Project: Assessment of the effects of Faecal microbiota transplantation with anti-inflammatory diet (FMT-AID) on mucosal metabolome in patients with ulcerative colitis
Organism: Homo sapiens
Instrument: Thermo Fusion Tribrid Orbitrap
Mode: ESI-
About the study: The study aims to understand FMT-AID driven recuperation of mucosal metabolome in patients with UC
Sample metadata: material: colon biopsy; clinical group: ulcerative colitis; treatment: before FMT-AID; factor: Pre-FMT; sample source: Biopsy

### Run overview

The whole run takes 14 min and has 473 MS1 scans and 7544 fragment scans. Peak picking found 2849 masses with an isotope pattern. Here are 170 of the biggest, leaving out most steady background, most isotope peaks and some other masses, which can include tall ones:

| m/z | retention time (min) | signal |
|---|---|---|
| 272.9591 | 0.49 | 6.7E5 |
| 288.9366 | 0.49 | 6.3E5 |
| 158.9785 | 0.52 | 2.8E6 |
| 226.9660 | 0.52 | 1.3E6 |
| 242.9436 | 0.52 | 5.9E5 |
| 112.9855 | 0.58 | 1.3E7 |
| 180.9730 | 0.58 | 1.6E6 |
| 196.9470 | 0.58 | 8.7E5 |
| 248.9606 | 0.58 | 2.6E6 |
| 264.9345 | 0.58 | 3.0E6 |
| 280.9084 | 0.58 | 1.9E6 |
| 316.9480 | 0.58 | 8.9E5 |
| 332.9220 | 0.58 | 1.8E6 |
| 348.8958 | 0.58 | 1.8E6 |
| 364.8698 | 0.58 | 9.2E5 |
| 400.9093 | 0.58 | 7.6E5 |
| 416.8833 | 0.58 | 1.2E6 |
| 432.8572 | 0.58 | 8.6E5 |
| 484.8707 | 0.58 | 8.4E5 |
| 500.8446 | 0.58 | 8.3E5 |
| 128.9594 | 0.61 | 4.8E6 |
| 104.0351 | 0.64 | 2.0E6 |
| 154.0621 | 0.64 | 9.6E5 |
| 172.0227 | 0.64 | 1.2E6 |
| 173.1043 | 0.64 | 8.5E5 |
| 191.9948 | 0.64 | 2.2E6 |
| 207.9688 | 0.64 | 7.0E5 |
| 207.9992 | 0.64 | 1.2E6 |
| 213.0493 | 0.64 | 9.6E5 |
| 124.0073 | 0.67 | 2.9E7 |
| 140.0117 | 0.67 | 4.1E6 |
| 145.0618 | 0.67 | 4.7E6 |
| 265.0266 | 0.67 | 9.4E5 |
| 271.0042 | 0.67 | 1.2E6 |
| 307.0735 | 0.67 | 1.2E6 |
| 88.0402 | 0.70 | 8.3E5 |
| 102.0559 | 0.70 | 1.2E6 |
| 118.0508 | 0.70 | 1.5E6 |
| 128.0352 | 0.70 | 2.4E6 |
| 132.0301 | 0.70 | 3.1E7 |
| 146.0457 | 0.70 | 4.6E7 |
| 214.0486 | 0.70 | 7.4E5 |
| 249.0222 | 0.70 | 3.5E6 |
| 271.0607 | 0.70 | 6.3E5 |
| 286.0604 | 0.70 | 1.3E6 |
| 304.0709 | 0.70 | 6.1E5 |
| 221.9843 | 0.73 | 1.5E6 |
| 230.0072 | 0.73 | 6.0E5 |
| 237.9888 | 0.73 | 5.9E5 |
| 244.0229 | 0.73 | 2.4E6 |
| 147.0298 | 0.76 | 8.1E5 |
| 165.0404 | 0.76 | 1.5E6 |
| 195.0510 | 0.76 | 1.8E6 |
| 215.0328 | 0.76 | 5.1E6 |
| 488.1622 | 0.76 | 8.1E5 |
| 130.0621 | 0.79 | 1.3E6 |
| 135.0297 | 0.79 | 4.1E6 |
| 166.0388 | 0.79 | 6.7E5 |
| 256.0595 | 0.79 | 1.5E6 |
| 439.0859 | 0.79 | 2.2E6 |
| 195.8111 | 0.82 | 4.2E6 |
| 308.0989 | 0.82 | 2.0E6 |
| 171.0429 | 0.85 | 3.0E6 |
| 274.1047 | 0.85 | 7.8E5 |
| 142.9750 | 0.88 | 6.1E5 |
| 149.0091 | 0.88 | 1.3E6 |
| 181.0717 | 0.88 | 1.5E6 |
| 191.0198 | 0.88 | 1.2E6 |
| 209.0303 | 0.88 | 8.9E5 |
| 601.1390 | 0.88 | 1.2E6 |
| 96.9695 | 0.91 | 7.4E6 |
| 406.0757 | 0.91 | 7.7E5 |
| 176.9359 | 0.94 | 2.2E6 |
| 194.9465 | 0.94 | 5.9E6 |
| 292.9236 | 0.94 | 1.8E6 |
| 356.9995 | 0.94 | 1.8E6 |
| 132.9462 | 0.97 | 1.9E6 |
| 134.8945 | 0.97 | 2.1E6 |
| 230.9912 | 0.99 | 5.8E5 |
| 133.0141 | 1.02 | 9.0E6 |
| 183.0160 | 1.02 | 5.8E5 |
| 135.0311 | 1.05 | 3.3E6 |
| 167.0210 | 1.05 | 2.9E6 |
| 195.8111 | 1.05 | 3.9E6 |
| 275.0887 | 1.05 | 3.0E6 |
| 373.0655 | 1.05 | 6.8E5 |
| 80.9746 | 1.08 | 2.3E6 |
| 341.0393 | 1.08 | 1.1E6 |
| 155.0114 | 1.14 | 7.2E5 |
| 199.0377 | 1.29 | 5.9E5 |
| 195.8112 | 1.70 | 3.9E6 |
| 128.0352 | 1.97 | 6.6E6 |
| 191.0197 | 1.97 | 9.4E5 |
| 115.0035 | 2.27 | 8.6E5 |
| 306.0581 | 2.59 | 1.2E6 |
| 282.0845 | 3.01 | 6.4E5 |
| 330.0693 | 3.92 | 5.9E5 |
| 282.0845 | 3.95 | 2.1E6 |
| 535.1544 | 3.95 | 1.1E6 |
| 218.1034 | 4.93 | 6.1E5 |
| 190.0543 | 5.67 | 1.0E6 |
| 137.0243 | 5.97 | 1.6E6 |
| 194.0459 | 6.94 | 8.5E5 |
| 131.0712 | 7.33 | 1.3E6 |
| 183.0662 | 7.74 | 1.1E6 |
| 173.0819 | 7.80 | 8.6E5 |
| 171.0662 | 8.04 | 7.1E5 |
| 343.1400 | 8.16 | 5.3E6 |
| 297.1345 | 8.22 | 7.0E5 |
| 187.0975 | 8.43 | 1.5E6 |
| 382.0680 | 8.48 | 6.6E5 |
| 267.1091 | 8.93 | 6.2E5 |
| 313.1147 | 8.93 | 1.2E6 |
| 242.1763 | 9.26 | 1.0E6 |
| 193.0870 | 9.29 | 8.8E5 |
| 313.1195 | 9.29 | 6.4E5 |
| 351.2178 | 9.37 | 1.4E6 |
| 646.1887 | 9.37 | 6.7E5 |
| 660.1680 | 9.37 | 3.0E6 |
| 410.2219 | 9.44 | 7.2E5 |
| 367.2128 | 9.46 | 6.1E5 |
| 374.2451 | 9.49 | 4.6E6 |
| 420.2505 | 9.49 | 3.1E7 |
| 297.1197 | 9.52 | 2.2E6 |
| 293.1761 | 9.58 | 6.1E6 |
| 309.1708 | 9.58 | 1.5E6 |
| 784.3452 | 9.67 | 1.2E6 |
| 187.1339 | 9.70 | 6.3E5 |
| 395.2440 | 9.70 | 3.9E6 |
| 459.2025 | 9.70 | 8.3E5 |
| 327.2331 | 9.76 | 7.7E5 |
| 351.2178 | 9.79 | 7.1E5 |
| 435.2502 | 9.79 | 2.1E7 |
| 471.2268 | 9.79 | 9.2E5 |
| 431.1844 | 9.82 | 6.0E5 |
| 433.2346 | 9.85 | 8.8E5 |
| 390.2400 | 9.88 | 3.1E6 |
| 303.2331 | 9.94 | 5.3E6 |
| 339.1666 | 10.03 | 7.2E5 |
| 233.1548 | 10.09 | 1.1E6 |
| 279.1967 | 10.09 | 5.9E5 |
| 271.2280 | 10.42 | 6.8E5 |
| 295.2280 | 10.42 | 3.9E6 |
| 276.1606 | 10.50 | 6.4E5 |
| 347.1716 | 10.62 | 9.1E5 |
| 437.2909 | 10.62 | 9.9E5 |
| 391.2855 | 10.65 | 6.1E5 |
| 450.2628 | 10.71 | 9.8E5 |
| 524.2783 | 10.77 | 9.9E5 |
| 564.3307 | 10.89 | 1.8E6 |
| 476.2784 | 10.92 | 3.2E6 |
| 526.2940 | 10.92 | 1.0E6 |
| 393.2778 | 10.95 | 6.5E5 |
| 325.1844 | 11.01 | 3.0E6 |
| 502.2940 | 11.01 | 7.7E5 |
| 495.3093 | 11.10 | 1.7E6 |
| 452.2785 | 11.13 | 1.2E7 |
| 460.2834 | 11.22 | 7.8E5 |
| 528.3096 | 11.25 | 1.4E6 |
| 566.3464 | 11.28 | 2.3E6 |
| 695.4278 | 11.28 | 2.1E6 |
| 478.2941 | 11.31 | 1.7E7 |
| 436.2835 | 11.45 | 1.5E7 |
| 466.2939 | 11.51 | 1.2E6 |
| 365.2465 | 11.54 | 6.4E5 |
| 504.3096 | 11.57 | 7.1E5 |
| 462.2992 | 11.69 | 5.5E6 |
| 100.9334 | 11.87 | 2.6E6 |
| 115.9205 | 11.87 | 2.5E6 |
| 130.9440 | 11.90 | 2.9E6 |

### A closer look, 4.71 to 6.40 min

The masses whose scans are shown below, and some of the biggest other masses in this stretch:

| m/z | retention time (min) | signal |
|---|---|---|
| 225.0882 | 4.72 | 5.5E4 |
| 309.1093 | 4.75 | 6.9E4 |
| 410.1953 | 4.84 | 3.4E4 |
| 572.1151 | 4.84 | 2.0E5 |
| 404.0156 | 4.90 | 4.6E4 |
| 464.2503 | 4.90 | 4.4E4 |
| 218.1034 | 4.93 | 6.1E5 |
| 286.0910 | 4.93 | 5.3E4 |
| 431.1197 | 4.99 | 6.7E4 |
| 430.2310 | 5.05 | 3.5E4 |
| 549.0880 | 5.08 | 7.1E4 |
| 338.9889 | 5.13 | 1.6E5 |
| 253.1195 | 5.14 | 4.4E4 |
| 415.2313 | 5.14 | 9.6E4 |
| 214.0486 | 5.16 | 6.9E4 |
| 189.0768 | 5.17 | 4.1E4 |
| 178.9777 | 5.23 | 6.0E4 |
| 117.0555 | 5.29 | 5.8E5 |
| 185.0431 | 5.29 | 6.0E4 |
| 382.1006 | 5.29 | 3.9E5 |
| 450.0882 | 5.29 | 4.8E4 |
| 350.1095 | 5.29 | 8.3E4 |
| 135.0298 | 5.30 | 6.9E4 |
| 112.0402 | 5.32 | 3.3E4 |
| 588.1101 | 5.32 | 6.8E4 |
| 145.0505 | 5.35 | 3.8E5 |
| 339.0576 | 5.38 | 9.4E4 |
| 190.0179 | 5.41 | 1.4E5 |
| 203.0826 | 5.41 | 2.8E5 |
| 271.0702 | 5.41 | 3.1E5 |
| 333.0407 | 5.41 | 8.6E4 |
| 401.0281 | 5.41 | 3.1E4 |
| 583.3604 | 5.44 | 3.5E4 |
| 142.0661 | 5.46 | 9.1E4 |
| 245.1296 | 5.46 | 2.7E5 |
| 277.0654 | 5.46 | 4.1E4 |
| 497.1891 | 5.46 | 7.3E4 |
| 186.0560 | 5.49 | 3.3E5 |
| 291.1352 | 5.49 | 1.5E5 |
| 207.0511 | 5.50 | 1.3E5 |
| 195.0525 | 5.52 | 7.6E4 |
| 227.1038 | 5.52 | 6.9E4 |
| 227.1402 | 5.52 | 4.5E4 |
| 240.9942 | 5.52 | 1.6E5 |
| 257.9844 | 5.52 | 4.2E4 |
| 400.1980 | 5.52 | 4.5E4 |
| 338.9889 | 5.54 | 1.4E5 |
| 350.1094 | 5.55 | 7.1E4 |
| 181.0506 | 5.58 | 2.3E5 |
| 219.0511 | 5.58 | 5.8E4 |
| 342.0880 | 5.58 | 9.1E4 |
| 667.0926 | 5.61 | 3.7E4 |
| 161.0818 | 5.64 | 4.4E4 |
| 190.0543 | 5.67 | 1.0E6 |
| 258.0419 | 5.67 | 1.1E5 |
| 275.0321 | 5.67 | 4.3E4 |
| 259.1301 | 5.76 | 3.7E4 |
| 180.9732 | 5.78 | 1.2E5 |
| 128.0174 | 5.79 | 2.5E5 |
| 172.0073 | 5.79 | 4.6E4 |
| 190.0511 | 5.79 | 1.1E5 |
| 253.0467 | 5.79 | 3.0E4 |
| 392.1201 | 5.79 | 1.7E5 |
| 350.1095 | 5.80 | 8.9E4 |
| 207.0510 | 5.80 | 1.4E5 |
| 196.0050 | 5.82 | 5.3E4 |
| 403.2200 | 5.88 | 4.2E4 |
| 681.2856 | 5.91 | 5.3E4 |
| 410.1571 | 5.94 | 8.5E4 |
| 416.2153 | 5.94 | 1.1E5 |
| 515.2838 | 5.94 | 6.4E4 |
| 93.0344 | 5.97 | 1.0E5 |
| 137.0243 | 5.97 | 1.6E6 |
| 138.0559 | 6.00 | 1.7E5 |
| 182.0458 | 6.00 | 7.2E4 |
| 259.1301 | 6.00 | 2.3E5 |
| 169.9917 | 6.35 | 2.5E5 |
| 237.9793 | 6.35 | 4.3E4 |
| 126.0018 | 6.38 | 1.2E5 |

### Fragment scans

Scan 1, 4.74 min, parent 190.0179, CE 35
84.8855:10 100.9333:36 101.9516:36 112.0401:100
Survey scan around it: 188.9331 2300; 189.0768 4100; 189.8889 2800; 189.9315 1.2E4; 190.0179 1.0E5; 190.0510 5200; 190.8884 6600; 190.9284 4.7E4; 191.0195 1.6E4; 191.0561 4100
Likely formula C6H9NO4S ([M-H]-, ion C6H8NO4S-). Estimated probability 0.97. Likely class: Carboxylic acids and derivatives.
Peaks:
112.0401 C5H6NO2- (loss of CH2O2S)
Ranked candidates for C6H9NO4S [M-H]-:
2-methyl-1,3-thiazolidine-2,4-dicarboxylic acid, CC1(C(=O)O)NC(C(=O)O)CS1 (14%)
2-(2-oxopropanoylamino)-3-sulfanylpropanoic acid, CC(=O)C(=O)NC(CS)C(=O)O (in silico) (4%)
not listed (82%)

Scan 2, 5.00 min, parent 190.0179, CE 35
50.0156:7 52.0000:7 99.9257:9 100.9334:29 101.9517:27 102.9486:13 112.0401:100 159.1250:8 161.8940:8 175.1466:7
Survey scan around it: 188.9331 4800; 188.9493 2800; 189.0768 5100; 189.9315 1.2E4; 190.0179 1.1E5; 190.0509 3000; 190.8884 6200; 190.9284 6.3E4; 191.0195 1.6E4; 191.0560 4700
Likely formula C6H9NO4S ([M-H]-, ion C6H8NO4S-). Estimated probability 0.95. Likely class: Carboxylic acids and derivatives.
Peaks:
112.0401 C5H6NO2- (loss of CH2O2S)
Ranked candidates for C6H9NO4S [M-H]-:
2-methyl-1,3-thiazolidine-2,4-dicarboxylic acid, CC1(C(=O)O)NC(C(=O)O)CS1 (14%)
2-(2-oxopropanoylamino)-3-sulfanylpropanoic acid, CC(=O)C(=O)NC(CS)C(=O)O (in silico) (4%)
not listed (82%)

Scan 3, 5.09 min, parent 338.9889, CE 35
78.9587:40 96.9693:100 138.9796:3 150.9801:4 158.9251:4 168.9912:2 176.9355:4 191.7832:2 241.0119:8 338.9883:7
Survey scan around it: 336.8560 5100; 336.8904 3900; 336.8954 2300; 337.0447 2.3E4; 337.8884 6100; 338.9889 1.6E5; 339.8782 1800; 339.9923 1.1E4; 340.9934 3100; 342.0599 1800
Likely formula C6H14O12P2 ([M-H]-, ion C6H13O12P2-). Estimated probability 0.99. Likely class: Organooxygen compounds.
Peaks:
338.9883 C6H13O12P2- (precursor)
241.0119 C6H10O8P- (loss of H3PO4)
150.9801 C3H4O5P-
96.9693 H2O4P-
78.9587 O3P-

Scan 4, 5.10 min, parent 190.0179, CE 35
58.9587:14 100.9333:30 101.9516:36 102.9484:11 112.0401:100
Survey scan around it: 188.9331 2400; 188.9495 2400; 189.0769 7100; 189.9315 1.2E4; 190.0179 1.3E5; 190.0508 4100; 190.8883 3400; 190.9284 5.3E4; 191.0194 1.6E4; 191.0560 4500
Likely formula C6H9NO4S ([M-H]-, ion C6H8NO4S-). Estimated probability 0.97. Likely class: Carboxylic acids and derivatives.
Peaks:
112.0401 C5H6NO2- (loss of CH2O2S)
Ranked candidates for C6H9NO4S [M-H]-:
2-methyl-1,3-thiazolidine-2,4-dicarboxylic acid, CC1(C(=O)O)NC(C(=O)O)CS1 (14%)
2-(2-oxopropanoylamino)-3-sulfanylpropanoic acid, CC(=O)C(=O)NC(CS)C(=O)O (in silico) (4%)
not listed (82%)

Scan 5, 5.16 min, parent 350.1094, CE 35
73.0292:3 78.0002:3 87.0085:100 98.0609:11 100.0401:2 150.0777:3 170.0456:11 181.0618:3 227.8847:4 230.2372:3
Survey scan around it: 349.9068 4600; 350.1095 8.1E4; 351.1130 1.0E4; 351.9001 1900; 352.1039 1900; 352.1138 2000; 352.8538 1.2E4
Composition C13H20NO10-; not identified further. Estimated probability 1.00. Likely class: Organooxygen compounds.
Peaks:
170.0456 C7H8NO4-
98.0609 C5H8NO-
87.0085 C3H3O3-

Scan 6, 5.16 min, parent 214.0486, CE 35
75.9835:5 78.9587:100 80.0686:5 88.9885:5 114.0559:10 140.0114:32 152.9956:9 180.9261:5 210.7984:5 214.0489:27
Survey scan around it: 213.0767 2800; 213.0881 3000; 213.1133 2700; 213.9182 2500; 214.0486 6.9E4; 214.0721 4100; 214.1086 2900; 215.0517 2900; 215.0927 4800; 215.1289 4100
Composition C5H13NO6P-; not identified further. Estimated probability 1.00. Likely class: Glycerophospholipids.
Peaks:
214.0489 C5H13NO6P- (precursor)
152.9956 C3H6O5P- (loss of C2H7NO)
140.0114 C2H7NO4P- (loss of C3H6O2)
114.0559 C5H8NO2-
78.9587 O3P-

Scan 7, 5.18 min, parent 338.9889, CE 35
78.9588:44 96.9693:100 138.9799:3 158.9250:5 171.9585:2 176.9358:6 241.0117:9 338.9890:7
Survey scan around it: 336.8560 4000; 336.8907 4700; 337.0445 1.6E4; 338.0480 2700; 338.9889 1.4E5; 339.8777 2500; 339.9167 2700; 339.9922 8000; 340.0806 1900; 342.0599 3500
Likely formula C6H14O12P2 ([M-H]-, ion C6H13O12P2-). Estimated probability 0.99. Likely class: Organooxygen compounds.
Peaks:
338.9890 C6H13O12P2- (precursor)
241.0117 C6H10O8P- (loss of H3PO4)
96.9693 H2O4P-
78.9588 O3P-

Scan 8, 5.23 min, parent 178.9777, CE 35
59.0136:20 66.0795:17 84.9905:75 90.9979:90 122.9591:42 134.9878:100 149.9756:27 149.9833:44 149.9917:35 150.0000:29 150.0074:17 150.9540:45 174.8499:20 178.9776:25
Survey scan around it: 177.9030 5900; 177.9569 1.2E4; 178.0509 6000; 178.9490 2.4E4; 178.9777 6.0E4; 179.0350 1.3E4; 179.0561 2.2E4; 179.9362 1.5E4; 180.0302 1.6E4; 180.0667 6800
Mass differences fit CO2 to 134.9878. The spectrum may be mixed.

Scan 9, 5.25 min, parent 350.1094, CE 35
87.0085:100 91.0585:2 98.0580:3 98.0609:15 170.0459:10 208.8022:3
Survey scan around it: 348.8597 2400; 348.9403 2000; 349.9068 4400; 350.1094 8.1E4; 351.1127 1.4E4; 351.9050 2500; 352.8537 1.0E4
Best ion formula, uncertain: C13H20NO10-. Estimated probability 0.54. Likely class: Organooxygen compounds.
Peaks:
170.0459 C7H8NO4-
98.0609 C5H8NO-
87.0085 C3H3O3-
Ranked candidates for C13H21NO10 [M-H]-:
N-Acetyl-9-O-acetylneuraminic acid, CC(=O)NC1C(O)CC(O)(C(=O)O)OC1C(O)C(O)COC(C)=O (6%)
CC(=O)NC1C(OC(C)=O)CC(O)(C(=O)O)OC1C(O)C(O)CO (5%)
7-O-Acetyl-N-acetylneuraminic acid, CC(=O)NC1C(O)CC(O)(C(=O)O)OC1C(OC(C)=O)C(O)CO (4%)
not listed (85%)

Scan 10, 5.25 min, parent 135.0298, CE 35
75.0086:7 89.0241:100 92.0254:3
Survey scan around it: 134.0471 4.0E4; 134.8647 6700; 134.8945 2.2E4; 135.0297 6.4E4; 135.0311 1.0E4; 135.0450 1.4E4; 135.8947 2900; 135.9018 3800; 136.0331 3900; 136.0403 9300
Composition C4H7O5-; not identified further. Estimated probability 1.00.
Peaks:
89.0241 C3H5O3- (loss of CH2O2)
75.0086 C2H3O3- (loss of C2H4O2)

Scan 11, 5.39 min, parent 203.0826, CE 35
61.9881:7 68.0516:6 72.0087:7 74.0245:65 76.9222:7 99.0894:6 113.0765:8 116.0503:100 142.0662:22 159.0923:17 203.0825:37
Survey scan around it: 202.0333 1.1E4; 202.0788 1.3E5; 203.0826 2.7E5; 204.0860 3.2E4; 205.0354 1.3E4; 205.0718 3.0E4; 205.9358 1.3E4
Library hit: Tryptophan; C11H12N2O2; [M-H]-; NC(Cc1c[nH]c2ccccc12)C(=O)O. A positional isomer or stereoisomer could give the same spectrum. Class: Organoheterocyclic compounds / Indoles and derivatives.
Peaks:
203.0825 C11H11N2O2- (precursor)
159.0923 C10H11N2- (loss of CO2)
142.0662 C10H8N- (loss of CH3NO2)
116.0503 C8H6N- (piece *c1c[nH]c2ccccc12)
74.0245 C2H4NO2- glycinate
72.0087 C2H2NO2-

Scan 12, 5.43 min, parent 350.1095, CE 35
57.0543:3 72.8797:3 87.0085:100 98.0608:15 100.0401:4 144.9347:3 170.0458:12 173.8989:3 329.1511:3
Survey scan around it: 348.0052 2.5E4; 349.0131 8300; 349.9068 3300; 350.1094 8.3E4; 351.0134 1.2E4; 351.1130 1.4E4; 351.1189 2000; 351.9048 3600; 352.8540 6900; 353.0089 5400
Likely formula C13H21NO10 ([M-H]-, ion C13H20NO10-). Estimated probability 0.95. Likely class: Organooxygen compounds.
Peaks:
170.0458 C7H8NO4-
98.0608 C5H8NO-
87.0085 C3H3O3-
Ranked candidates for C13H21NO10 [M-H]-:
N-Acetyl-9-O-acetylneuraminic acid, CC(=O)NC1C(O)CC(O)(C(=O)O)OC1C(O)C(O)COC(C)=O (47%)
7-O-Acetyl-N-acetylneuraminic acid, CC(=O)NC1C(O)CC(O)(C(=O)O)OC1C(OC(C)=O)C(O)CO (10%)
CC(=O)NC(C(O)CC(=O)C(=O)O)C(O)C(O)C(O)COC(C)=O (5%)
CC(=O)NC1C(O)CC(O)(C(=O)O)OC1C(O)C(CO)OC(C)=O (4%)
CC(=O)NC1C(OC(C)=O)CC(O)(C(=O)O)OC1C(O)C(O)CO (3%)
not listed (31%)

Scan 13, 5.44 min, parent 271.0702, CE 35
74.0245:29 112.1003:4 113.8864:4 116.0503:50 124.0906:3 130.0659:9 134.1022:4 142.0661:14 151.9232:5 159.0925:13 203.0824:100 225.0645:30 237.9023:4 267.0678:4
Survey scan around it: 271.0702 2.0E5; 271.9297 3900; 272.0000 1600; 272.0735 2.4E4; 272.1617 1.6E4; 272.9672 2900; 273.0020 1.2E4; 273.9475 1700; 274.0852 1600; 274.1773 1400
Appears at about the same time as scan 11, and together they fit one molecule, C11H12N2O2, as [M-H]- there and [M-H+HCOONa]- here. The ion is then C12H12N2NaO4-.
Peaks:
225.0645 C11H10N2NaO2- (loss of CH2O2)
203.0824 C11H11N2O2- (loss of CHNaO2)
159.0925 C10H11N2-
142.0661 C10H8N-
130.0659 C9H8N-
116.0503 C8H6N-
74.0245 C2H4NO2-

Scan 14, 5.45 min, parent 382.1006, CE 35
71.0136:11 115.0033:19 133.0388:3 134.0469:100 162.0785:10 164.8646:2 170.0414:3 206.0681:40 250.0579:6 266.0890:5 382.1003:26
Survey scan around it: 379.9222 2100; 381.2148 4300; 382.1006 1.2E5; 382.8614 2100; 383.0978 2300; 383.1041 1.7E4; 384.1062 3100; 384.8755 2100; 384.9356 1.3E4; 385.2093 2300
S-N6-succinyladenosine, C14H17N5O8, [M-H]-, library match (level 2). SMILES O=C(O)CC(Nc1ncnc2c1ncn2C1OC(CO)C(O)C1O)C(=O)O. Belongs to Purine nucleosides.
Peaks:
382.1003 C14H16N5O8- (precursor)
266.0890 C10H12N5O4- (piece *Nc1ncnc2c1ncn2C1OC(CO)C(O)C1O)
250.0579 C9H8N5O4- (piece *n1cnc2c(NC(CC(=O)O)C(=O)O)ncnc21)
206.0681 C8H8N5O2-
162.0785 C7H8N5-
134.0469 C5H4N5- deprotonated adenine
115.0033 C4H3O4- (piece *C(CC(=O)O)C(=O)O)
71.0136 C3H3O2-

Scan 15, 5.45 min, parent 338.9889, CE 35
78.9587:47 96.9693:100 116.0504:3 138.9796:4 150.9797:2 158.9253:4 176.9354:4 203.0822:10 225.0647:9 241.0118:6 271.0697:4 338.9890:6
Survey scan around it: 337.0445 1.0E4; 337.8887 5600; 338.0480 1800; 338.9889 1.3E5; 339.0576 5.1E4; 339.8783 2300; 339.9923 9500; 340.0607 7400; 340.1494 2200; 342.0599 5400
Likely formula C6H14O12P2 ([M-H]-, ion C6H13O12P2-). Estimated probability 0.99. Likely class: Organooxygen compounds.
Peaks:
338.9890 C6H13O12P2- (precursor)
241.0118 C6H10O8P- (loss of H3PO4)
96.9693 H2O4P-
78.9587 O3P-

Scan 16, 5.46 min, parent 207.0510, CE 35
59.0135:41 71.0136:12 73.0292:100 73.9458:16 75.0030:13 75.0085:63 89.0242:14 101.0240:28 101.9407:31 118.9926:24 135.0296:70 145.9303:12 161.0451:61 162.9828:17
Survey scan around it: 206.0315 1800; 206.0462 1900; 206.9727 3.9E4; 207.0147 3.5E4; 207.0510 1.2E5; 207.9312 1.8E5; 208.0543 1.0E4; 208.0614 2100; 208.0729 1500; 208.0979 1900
Composition C7H11O7-; not identified further. Estimated probability 0.99.
Peaks:
161.0451 C6H9O5- (loss of CH2O2)
135.0296 C4H7O5- (loss of C3H4O2)
101.0240 C4H5O3-
89.0242 C3H5O3-
75.0085 C2H3O3-
73.0292 C3H5O2-
71.0136 C3H3O2-
59.0135 C2H3O2-

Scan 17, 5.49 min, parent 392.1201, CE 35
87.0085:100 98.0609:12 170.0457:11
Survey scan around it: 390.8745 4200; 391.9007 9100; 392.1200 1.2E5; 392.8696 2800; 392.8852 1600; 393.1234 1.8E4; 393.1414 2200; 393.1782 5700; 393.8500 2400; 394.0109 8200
Likely formula C15H23NO11 ([M-H]-, ion C15H22NO11-). Estimated probability 0.92. Likely class: Organooxygen compounds.
Peaks:
170.0457 C7H8NO4-
98.0609 C5H8NO-
87.0085 C3H3O3-
Ranked candidates for C15H23NO11 [M-H]-:
CC(=O)NC1C(O)CC(O)(C(=O)O)OC1C(O)C(COC(C)=O)OC(C)=O (18%)
CC(=O)NC1C(O)CC(O)(C(=O)O)OC1C(OC(C)=O)C(O)COC(C)=O (12%)
CC(=O)NC(C(O)CC(=O)C(=O)O)C(O)C(OC(C)=O)C(O)COC(C)=O (3%)
not listed (67%)

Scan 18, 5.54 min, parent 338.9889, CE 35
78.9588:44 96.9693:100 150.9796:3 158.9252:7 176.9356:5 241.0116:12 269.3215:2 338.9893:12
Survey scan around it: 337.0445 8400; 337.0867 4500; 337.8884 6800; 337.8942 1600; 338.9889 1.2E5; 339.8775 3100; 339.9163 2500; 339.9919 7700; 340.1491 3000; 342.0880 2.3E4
Likely formula C6H14O12P2 ([M-H]-, ion C6H13O12P2-). Estimated probability 0.99. Likely class: Organooxygen compounds.
Peaks:
338.9893 C6H13O12P2- (precursor)
241.0116 C6H10O8P- (loss of H3PO4)
96.9693 H2O4P-
78.9588 O3P-

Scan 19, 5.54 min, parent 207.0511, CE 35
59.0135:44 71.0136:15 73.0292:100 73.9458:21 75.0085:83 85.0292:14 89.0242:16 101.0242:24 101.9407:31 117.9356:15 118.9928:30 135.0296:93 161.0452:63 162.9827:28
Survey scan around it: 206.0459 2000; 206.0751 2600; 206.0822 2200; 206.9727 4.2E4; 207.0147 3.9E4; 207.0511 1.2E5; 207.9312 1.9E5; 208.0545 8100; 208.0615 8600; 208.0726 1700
Composition C7H11O7-; not identified further. Estimated probability 0.99.
Peaks:
161.0452 C6H9O5- (loss of CH2O2)
135.0296 C4H7O5- (loss of C3H4O2)
101.0242 C4H5O3-
89.0242 C3H5O3-
85.0292 C4H5O2-
75.0085 C2H3O3-
73.0292 C3H5O2-
71.0136 C3H3O2-
59.0135 C2H3O2-

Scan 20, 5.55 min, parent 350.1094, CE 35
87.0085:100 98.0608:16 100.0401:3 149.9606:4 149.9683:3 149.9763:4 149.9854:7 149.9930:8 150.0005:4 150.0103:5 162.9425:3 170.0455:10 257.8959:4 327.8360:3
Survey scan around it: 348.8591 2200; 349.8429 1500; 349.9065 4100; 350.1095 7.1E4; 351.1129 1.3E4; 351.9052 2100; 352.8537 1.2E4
Likely formula C13H21NO10 ([M-H]-, ion C13H20NO10-). Estimated probability 0.95. Likely class: Organooxygen compounds.
Peaks:
170.0455 C7H8NO4-
98.0608 C5H8NO-
87.0085 C3H3O3-
Ranked candidates for C13H21NO10 [M-H]-:
N-Acetyl-9-O-acetylneuraminic acid, CC(=O)NC1C(O)CC(O)(C(=O)O)OC1C(O)C(O)COC(C)=O (49%)
7-O-Acetyl-N-acetylneuraminic acid, CC(=O)NC1C(O)CC(O)(C(=O)O)OC1C(OC(C)=O)C(O)CO (14%)
CC(=O)NC1C(O)CC(O)(C(=O)O)OC1C(O)C(CO)OC(C)=O (5%)
CC(=O)NC1C(OC(C)=O)CC(O)(C(=O)O)OC1C(O)C(O)CO (4%)
not listed (28%)

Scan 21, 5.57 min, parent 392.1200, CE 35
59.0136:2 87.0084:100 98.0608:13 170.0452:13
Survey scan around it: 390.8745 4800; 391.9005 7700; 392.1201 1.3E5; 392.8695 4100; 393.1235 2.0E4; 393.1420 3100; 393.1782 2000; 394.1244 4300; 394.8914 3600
Likely formula C15H23NO11 ([M-H]-, ion C15H22NO11-). Estimated probability 0.92. Likely class: Organooxygen compounds.
Peaks:
170.0452 C7H8NO4-
98.0608 C5H8NO-
87.0084 C3H3O3-
Ranked candidates for C15H23NO11 [M-H]-:
CC(=O)NC1C(O)CC(O)(C(=O)O)OC1C(O)C(COC(C)=O)OC(C)=O (18%)
CC(=O)NC1C(O)CC(O)(C(=O)O)OC1C(OC(C)=O)C(O)COC(C)=O (12%)
CC(=O)NC(C(O)CC(=O)C(=O)O)C(O)C(OC(C)=O)C(O)COC(C)=O (3%)
not listed (67%)

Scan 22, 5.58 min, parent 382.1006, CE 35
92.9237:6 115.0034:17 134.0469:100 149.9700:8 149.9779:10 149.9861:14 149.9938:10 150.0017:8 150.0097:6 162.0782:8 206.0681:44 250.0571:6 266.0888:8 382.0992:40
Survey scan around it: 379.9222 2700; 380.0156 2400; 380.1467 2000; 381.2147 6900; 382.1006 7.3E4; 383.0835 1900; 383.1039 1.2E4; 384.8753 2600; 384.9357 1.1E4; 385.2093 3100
[M-H]- of C14H17N5O8. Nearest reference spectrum S-N6-succinyladenosine, O=C(O)CC(Nc1ncnc2c1ncn2C1OC(CO)C(O)C1O)C(=O)O; the fit is partial, so an isomer is as likely. (Purine nucleosides).
Peaks:
382.0992 C14H16N5O8- (precursor)
266.0888 C10H12N5O4-
250.0571 C9H8N5O4-
206.0681 C8H8N5O2-
162.0782 C7H8N5-
134.0469 C5H4N5-
115.0034 C4H3O4-

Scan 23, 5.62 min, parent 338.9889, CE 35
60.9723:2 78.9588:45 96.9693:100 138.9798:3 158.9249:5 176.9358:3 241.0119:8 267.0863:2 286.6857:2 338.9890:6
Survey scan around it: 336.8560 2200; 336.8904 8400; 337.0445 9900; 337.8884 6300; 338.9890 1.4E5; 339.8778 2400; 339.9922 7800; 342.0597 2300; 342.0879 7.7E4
Likely formula C6H14O12P2 ([M-H]-, ion C6H13O12P2-). Estimated probability 0.99. Likely class: Organooxygen compounds.
Peaks:
338.9890 C6H13O12P2- (precursor)
241.0119 C6H10O8P- (loss of H3PO4)
96.9693 H2O4P-
78.9588 O3P-

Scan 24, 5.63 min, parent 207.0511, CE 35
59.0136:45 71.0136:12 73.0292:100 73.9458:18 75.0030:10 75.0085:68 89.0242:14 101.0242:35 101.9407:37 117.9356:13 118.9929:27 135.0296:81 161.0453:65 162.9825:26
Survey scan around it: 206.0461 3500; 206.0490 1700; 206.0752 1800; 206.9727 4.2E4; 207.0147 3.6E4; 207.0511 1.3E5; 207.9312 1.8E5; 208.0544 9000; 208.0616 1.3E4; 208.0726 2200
Composition C7H11O7-; not identified further. Estimated probability 0.99.
Peaks:
161.0453 C6H9O5- (loss of CH2O2)
135.0296 C4H7O5- (loss of C3H4O2)
101.0242 C4H5O3-
89.0242 C3H5O3-
75.0085 C2H3O3-
73.0292 C3H5O2-
71.0136 C3H3O2-
59.0136 C2H3O2-

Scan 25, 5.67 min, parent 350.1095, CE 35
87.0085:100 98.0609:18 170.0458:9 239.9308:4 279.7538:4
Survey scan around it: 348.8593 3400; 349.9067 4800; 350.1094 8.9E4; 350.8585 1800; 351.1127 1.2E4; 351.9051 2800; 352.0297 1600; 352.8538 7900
Likely formula C13H21NO10 ([M-H]-, ion C13H20NO10-). Estimated probability 0.95. Likely class: Organooxygen compounds.
Peaks:
170.0458 C7H8NO4-
98.0609 C5H8NO-
87.0085 C3H3O3-
Ranked candidates for C13H21NO10 [M-H]-:
N-Acetyl-9-O-acetylneuraminic acid, CC(=O)NC1C(O)CC(O)(C(=O)O)OC1C(O)C(O)COC(C)=O (47%)
7-O-Acetyl-N-acetylneuraminic acid, CC(=O)NC1C(O)CC(O)(C(=O)O)OC1C(OC(C)=O)C(O)CO (10%)
CC(=O)NC(C(O)CC(=O)C(=O)O)C(O)C(O)C(O)COC(C)=O (5%)
CC(=O)NC1C(O)CC(O)(C(=O)O)OC1C(O)C(CO)OC(C)=O (4%)
CC(=O)NC1C(OC(C)=O)CC(O)(C(=O)O)OC1C(O)C(O)CO (3%)
not listed (31%)

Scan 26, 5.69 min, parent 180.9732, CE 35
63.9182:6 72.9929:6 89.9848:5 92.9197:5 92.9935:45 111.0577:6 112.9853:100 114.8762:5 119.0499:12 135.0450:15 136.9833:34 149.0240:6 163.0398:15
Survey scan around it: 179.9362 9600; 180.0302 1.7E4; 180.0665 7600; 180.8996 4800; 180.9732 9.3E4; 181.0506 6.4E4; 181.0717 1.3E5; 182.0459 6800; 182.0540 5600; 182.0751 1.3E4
Composition C3HF3NaO4-; not identified further. Another ion of the same compound would help confirm this. Estimated probability 0.90.
Peaks:
136.9833 C2HF3NaO2- (loss of CO2)
112.9853 C2F3O2- (loss of CHNaO2)
72.9929 C2HO3-

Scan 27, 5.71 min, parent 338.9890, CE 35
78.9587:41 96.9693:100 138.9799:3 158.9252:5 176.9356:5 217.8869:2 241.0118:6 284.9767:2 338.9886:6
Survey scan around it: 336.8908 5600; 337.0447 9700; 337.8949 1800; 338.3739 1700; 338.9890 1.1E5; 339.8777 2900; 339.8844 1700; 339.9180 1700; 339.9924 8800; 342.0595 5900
Likely formula C6H14O12P2 ([M-H]-, ion C6H13O12P2-). Estimated probability 0.99. Likely class: Organooxygen compounds.
Peaks:
338.9886 C6H13O12P2- (precursor)
241.0118 C6H10O8P- (loss of H3PO4)
96.9693 H2O4P-
78.9587 O3P-

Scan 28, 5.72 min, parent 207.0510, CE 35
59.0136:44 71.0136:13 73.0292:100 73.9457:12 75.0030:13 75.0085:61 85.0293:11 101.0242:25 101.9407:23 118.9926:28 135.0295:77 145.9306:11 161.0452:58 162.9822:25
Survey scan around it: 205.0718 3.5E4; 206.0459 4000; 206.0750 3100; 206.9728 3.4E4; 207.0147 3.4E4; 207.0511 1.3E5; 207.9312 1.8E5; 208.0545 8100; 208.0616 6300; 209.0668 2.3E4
Composition C7H11O7-; not identified further. Estimated probability 0.99.
Peaks:
161.0452 C6H9O5- (loss of CH2O2)
135.0295 C4H7O5- (loss of C3H4O2)
101.0242 C4H5O3-
85.0293 C4H5O2-
75.0085 C2H3O3-
73.0292 C3H5O2-
71.0136 C3H3O2-
59.0136 C2H3O2-

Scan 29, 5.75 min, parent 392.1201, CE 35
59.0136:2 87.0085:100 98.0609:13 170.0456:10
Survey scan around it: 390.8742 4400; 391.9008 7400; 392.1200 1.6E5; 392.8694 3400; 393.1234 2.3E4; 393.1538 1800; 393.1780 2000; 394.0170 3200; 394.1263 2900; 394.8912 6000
Likely formula C15H23NO11 ([M-H]-, ion C15H22NO11-). Estimated probability 0.92. Likely class: Organooxygen compounds.
Peaks:
170.0456 C7H8NO4-
98.0609 C5H8NO-
87.0085 C3H3O3-
Ranked candidates for C15H23NO11 [M-H]-:
CC(=O)NC1C(O)CC(O)(C(=O)O)OC1C(O)C(COC(C)=O)OC(C)=O (18%)
CC(=O)NC1C(O)CC(O)(C(=O)O)OC1C(OC(C)=O)C(O)COC(C)=O (12%)
CC(=O)NC(C(O)CC(=O)C(=O)O)C(O)C(OC(C)=O)C(O)COC(C)=O (3%)
not listed (67%)

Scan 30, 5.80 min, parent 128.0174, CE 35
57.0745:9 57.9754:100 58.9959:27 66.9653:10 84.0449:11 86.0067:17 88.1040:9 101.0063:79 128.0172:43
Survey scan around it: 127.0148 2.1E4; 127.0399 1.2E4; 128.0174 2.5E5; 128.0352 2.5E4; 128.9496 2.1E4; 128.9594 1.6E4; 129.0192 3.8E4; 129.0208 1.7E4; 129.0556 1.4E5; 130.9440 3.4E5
Composition C5H6NOS-; not identified further. Estimated probability 1.00.
Peaks:
128.0172 C5H6NOS- (precursor)
101.0063 C4H5OS- (loss of HCN)
86.0067 C3H4NS- (loss of C2H2O)
84.0449 C4H6NO- (loss of CS)
58.9959 C2H3S- (loss of C3H3NO)
57.9754 CNS- (loss of C4H6O)

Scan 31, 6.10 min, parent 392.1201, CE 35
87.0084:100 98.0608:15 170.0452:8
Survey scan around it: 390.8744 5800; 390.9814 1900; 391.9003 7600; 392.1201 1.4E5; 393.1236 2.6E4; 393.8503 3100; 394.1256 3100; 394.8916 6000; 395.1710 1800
Likely formula C15H23NO11 ([M-H]-, ion C15H22NO11-). Estimated probability 0.92. Likely class: Organooxygen compounds.
Peaks:
170.0452 C7H8NO4-
98.0608 C5H8NO-
87.0084 C3H3O3-
Ranked candidates for C15H23NO11 [M-H]-:
CC(=O)NC1C(O)CC(O)(C(=O)O)OC1C(O)C(COC(C)=O)OC(C)=O (18%)
CC(=O)NC1C(O)CC(O)(C(=O)O)OC1C(OC(C)=O)C(O)COC(C)=O (12%)
CC(=O)NC(C(O)CC(=O)C(=O)O)C(O)C(OC(C)=O)C(O)COC(C)=O (3%)
not listed (67%)

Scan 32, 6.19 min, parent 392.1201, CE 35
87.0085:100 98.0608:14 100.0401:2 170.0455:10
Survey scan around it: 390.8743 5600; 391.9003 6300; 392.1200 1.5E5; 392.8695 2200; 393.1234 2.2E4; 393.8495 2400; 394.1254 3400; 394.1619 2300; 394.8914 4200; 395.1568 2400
Likely formula C15H23NO11 ([M-H]-, ion C15H22NO11-). Estimated probability 0.92. Likely class: Organooxygen compounds.
Peaks:
170.0455 C7H8NO4-
98.0608 C5H8NO-
87.0085 C3H3O3-
Ranked candidates for C15H23NO11 [M-H]-:
CC(=O)NC1C(O)CC(O)(C(=O)O)OC1C(O)C(COC(C)=O)OC(C)=O (18%)
CC(=O)NC1C(O)CC(O)(C(=O)O)OC1C(OC(C)=O)C(O)COC(C)=O (12%)
CC(=O)NC(C(O)CC(=O)C(=O)O)C(O)C(OC(C)=O)C(O)COC(C)=O (3%)
not listed (67%)

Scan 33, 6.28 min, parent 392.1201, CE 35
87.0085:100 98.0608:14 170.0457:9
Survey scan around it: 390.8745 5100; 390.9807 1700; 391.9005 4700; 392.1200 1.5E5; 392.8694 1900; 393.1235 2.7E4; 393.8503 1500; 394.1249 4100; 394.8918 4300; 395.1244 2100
Likely formula C15H23NO11 ([M-H]-, ion C15H22NO11-). Estimated probability 0.92. Likely class: Organooxygen compounds.
Peaks:
170.0457 C7H8NO4-
98.0608 C5H8NO-
87.0085 C3H3O3-
Ranked candidates for C15H23NO11 [M-H]-:
CC(=O)NC1C(O)CC(O)(C(=O)O)OC1C(O)C(COC(C)=O)OC(C)=O (18%)
CC(=O)NC1C(O)CC(O)(C(=O)O)OC1C(OC(C)=O)C(O)COC(C)=O (12%)
CC(=O)NC(C(O)CC(=O)C(=O)O)C(O)C(OC(C)=O)C(O)COC(C)=O (3%)
not listed (67%)

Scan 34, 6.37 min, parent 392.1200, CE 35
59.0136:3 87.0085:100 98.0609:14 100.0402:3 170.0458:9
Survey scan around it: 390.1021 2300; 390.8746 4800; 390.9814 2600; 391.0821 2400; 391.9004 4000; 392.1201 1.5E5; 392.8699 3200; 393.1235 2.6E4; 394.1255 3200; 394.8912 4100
Likely formula C15H23NO11 ([M-H]-, ion C15H22NO11-). Estimated probability 0.92. Likely class: Organooxygen compounds.
Peaks:
170.0458 C7H8NO4-
98.0609 C5H8NO-
87.0085 C3H3O3-
Ranked candidates for C15H23NO11 [M-H]-:
CC(=O)NC1C(O)CC(O)(C(=O)O)OC1C(O)C(COC(C)=O)OC(C)=O (18%)
CC(=O)NC1C(O)CC(O)(C(=O)O)OC1C(OC(C)=O)C(O)COC(C)=O (12%)
CC(=O)NC(C(O)CC(=O)C(=O)O)C(O)C(OC(C)=O)C(O)COC(C)=O (3%)
not listed (67%)

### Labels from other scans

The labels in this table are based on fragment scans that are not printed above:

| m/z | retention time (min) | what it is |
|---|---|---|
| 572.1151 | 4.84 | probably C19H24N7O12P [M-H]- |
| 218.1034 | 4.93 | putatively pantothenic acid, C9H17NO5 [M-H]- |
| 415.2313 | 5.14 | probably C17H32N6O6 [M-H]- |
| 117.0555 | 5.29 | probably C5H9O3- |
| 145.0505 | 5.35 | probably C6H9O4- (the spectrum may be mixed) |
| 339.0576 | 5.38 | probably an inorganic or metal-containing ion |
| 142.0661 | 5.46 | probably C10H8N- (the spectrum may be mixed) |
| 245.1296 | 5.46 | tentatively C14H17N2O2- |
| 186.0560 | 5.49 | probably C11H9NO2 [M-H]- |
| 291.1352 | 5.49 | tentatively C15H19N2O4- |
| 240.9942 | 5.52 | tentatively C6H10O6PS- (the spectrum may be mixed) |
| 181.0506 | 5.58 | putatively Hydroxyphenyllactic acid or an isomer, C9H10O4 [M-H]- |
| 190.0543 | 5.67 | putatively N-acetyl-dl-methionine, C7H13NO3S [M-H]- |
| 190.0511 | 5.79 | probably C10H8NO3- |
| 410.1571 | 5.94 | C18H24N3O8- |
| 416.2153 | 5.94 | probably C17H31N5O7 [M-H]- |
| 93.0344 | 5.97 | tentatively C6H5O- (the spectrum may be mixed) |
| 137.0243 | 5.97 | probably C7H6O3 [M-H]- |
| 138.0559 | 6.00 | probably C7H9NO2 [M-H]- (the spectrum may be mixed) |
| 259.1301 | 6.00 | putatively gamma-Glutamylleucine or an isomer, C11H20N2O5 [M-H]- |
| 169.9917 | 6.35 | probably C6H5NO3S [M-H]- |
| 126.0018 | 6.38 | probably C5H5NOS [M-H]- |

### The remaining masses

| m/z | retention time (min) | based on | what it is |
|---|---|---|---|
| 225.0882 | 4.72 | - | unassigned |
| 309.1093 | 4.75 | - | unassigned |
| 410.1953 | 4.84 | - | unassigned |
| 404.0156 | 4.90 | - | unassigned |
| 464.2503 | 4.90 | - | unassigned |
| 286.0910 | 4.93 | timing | probably [M-H+HCOONa]- of the molecule that gives 218.1034 (putatively pantothenic acid) |
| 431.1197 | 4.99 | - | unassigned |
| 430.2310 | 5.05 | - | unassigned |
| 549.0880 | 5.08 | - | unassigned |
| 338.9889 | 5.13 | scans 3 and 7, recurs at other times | probably C6H14O12P2 [M-H]- (perhaps background, or a peak's tail) |
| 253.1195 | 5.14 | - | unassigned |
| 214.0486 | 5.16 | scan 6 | C5H13NO6P- |
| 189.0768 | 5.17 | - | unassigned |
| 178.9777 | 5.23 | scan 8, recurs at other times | unassigned (perhaps background, or a peak's tail) |
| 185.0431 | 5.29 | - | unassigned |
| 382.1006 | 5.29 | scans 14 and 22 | putatively S-N6-succinyladenosine, C14H17N5O8 [M-H]- |
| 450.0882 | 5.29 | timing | probably [M-H+HCOONa]- of the molecule that gives 382.1006 (putatively S-N6-succinyladenosine) |
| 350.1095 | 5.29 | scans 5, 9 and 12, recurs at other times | probably C13H21NO10 [M-H]- (perhaps background, or a peak's tail) |
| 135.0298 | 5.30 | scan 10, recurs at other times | C4H7O5- (perhaps background, or a peak's tail) |
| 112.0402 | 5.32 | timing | probably an in-source fragment of the molecule that gives 190.0179 (C6H9NO4S) |
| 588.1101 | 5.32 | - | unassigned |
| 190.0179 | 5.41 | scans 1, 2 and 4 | probably C6H9NO4S [M-H]- |
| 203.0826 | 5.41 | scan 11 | putatively Tryptophan, C11H12N2O2 [M-H]- |
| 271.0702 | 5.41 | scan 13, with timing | probably [M-H+HCOONa]- of the molecule that gives 203.0826 (putatively Tryptophan) |
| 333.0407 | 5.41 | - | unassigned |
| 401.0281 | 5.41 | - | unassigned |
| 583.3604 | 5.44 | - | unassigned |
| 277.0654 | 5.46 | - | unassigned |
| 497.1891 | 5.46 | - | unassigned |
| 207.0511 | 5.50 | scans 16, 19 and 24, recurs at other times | C7H11O7- (perhaps background, or a peak's tail) |
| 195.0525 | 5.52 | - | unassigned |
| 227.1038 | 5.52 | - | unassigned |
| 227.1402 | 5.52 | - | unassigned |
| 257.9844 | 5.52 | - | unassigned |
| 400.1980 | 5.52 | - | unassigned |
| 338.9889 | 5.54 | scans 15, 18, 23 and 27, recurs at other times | probably C6H14O12P2 [M-H]- (perhaps background, or a peak's tail) |
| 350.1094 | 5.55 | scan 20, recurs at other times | probably C13H21NO10 [M-H]- (perhaps background, or a peak's tail) |
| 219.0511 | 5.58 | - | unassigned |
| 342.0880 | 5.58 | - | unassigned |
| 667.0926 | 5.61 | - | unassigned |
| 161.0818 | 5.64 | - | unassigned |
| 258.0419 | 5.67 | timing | probably [M-H+HCOONa]- of the molecule that gives 190.0543 (putatively N-acetyl-dl-methionine) |
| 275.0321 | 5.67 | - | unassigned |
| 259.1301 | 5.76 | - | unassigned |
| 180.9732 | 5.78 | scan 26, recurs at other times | probably C3HF3NaO4- (perhaps background, or a peak's tail) |
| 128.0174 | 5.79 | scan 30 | C5H6NOS- |
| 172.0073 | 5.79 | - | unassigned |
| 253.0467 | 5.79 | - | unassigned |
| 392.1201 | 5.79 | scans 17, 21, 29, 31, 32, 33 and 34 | probably C15H23NO11 [M-H]- |
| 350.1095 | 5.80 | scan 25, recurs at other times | probably C13H21NO10 [M-H]- (perhaps background, or a peak's tail) |
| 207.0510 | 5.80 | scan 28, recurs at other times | C7H11O7- (perhaps background, or a peak's tail) |
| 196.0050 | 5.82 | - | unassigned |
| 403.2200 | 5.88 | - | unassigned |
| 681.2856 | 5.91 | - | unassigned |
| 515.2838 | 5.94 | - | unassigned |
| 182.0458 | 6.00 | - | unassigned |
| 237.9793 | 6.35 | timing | probably [M-H+HCOONa]- of the molecule that gives 169.9917 (C6H5NO3S) |

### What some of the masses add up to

- At 4.93 min, 2 masses probably come from one molecule, putatively pantothenic acid (C9H17NO5): 218.1034 [M-H]- and 286.0910 [M-H+HCOONa]-.
- At 5.29 min, 2 masses probably come from one molecule, putatively S-N6-succinyladenosine (C14H17N5O8): 382.1006 [M-H]- and 450.0882 [M-H+HCOONa]-.
- At 5.41 min, 2 masses probably come from one molecule, putatively Tryptophan (C11H12N2O2): 203.0826 [M-H]- and 271.0702 [M-H+HCOONa]-.
- At 5.41 min, 2 masses probably come from one molecule, C6H9NO4S: 190.0179 [M-H]- and 112.0402 fragment.
- At 5.67 min, 2 masses probably come from one molecule, putatively N-acetyl-dl-methionine (C7H13NO3S): 190.0543 [M-H]- and 258.0419 [M-H+HCOONa]-.
- At 6.35 min, 2 masses probably come from one molecule, C6H5NO3S: 169.9917 [M-H]- and 237.9793 [M-H+HCOONa]-.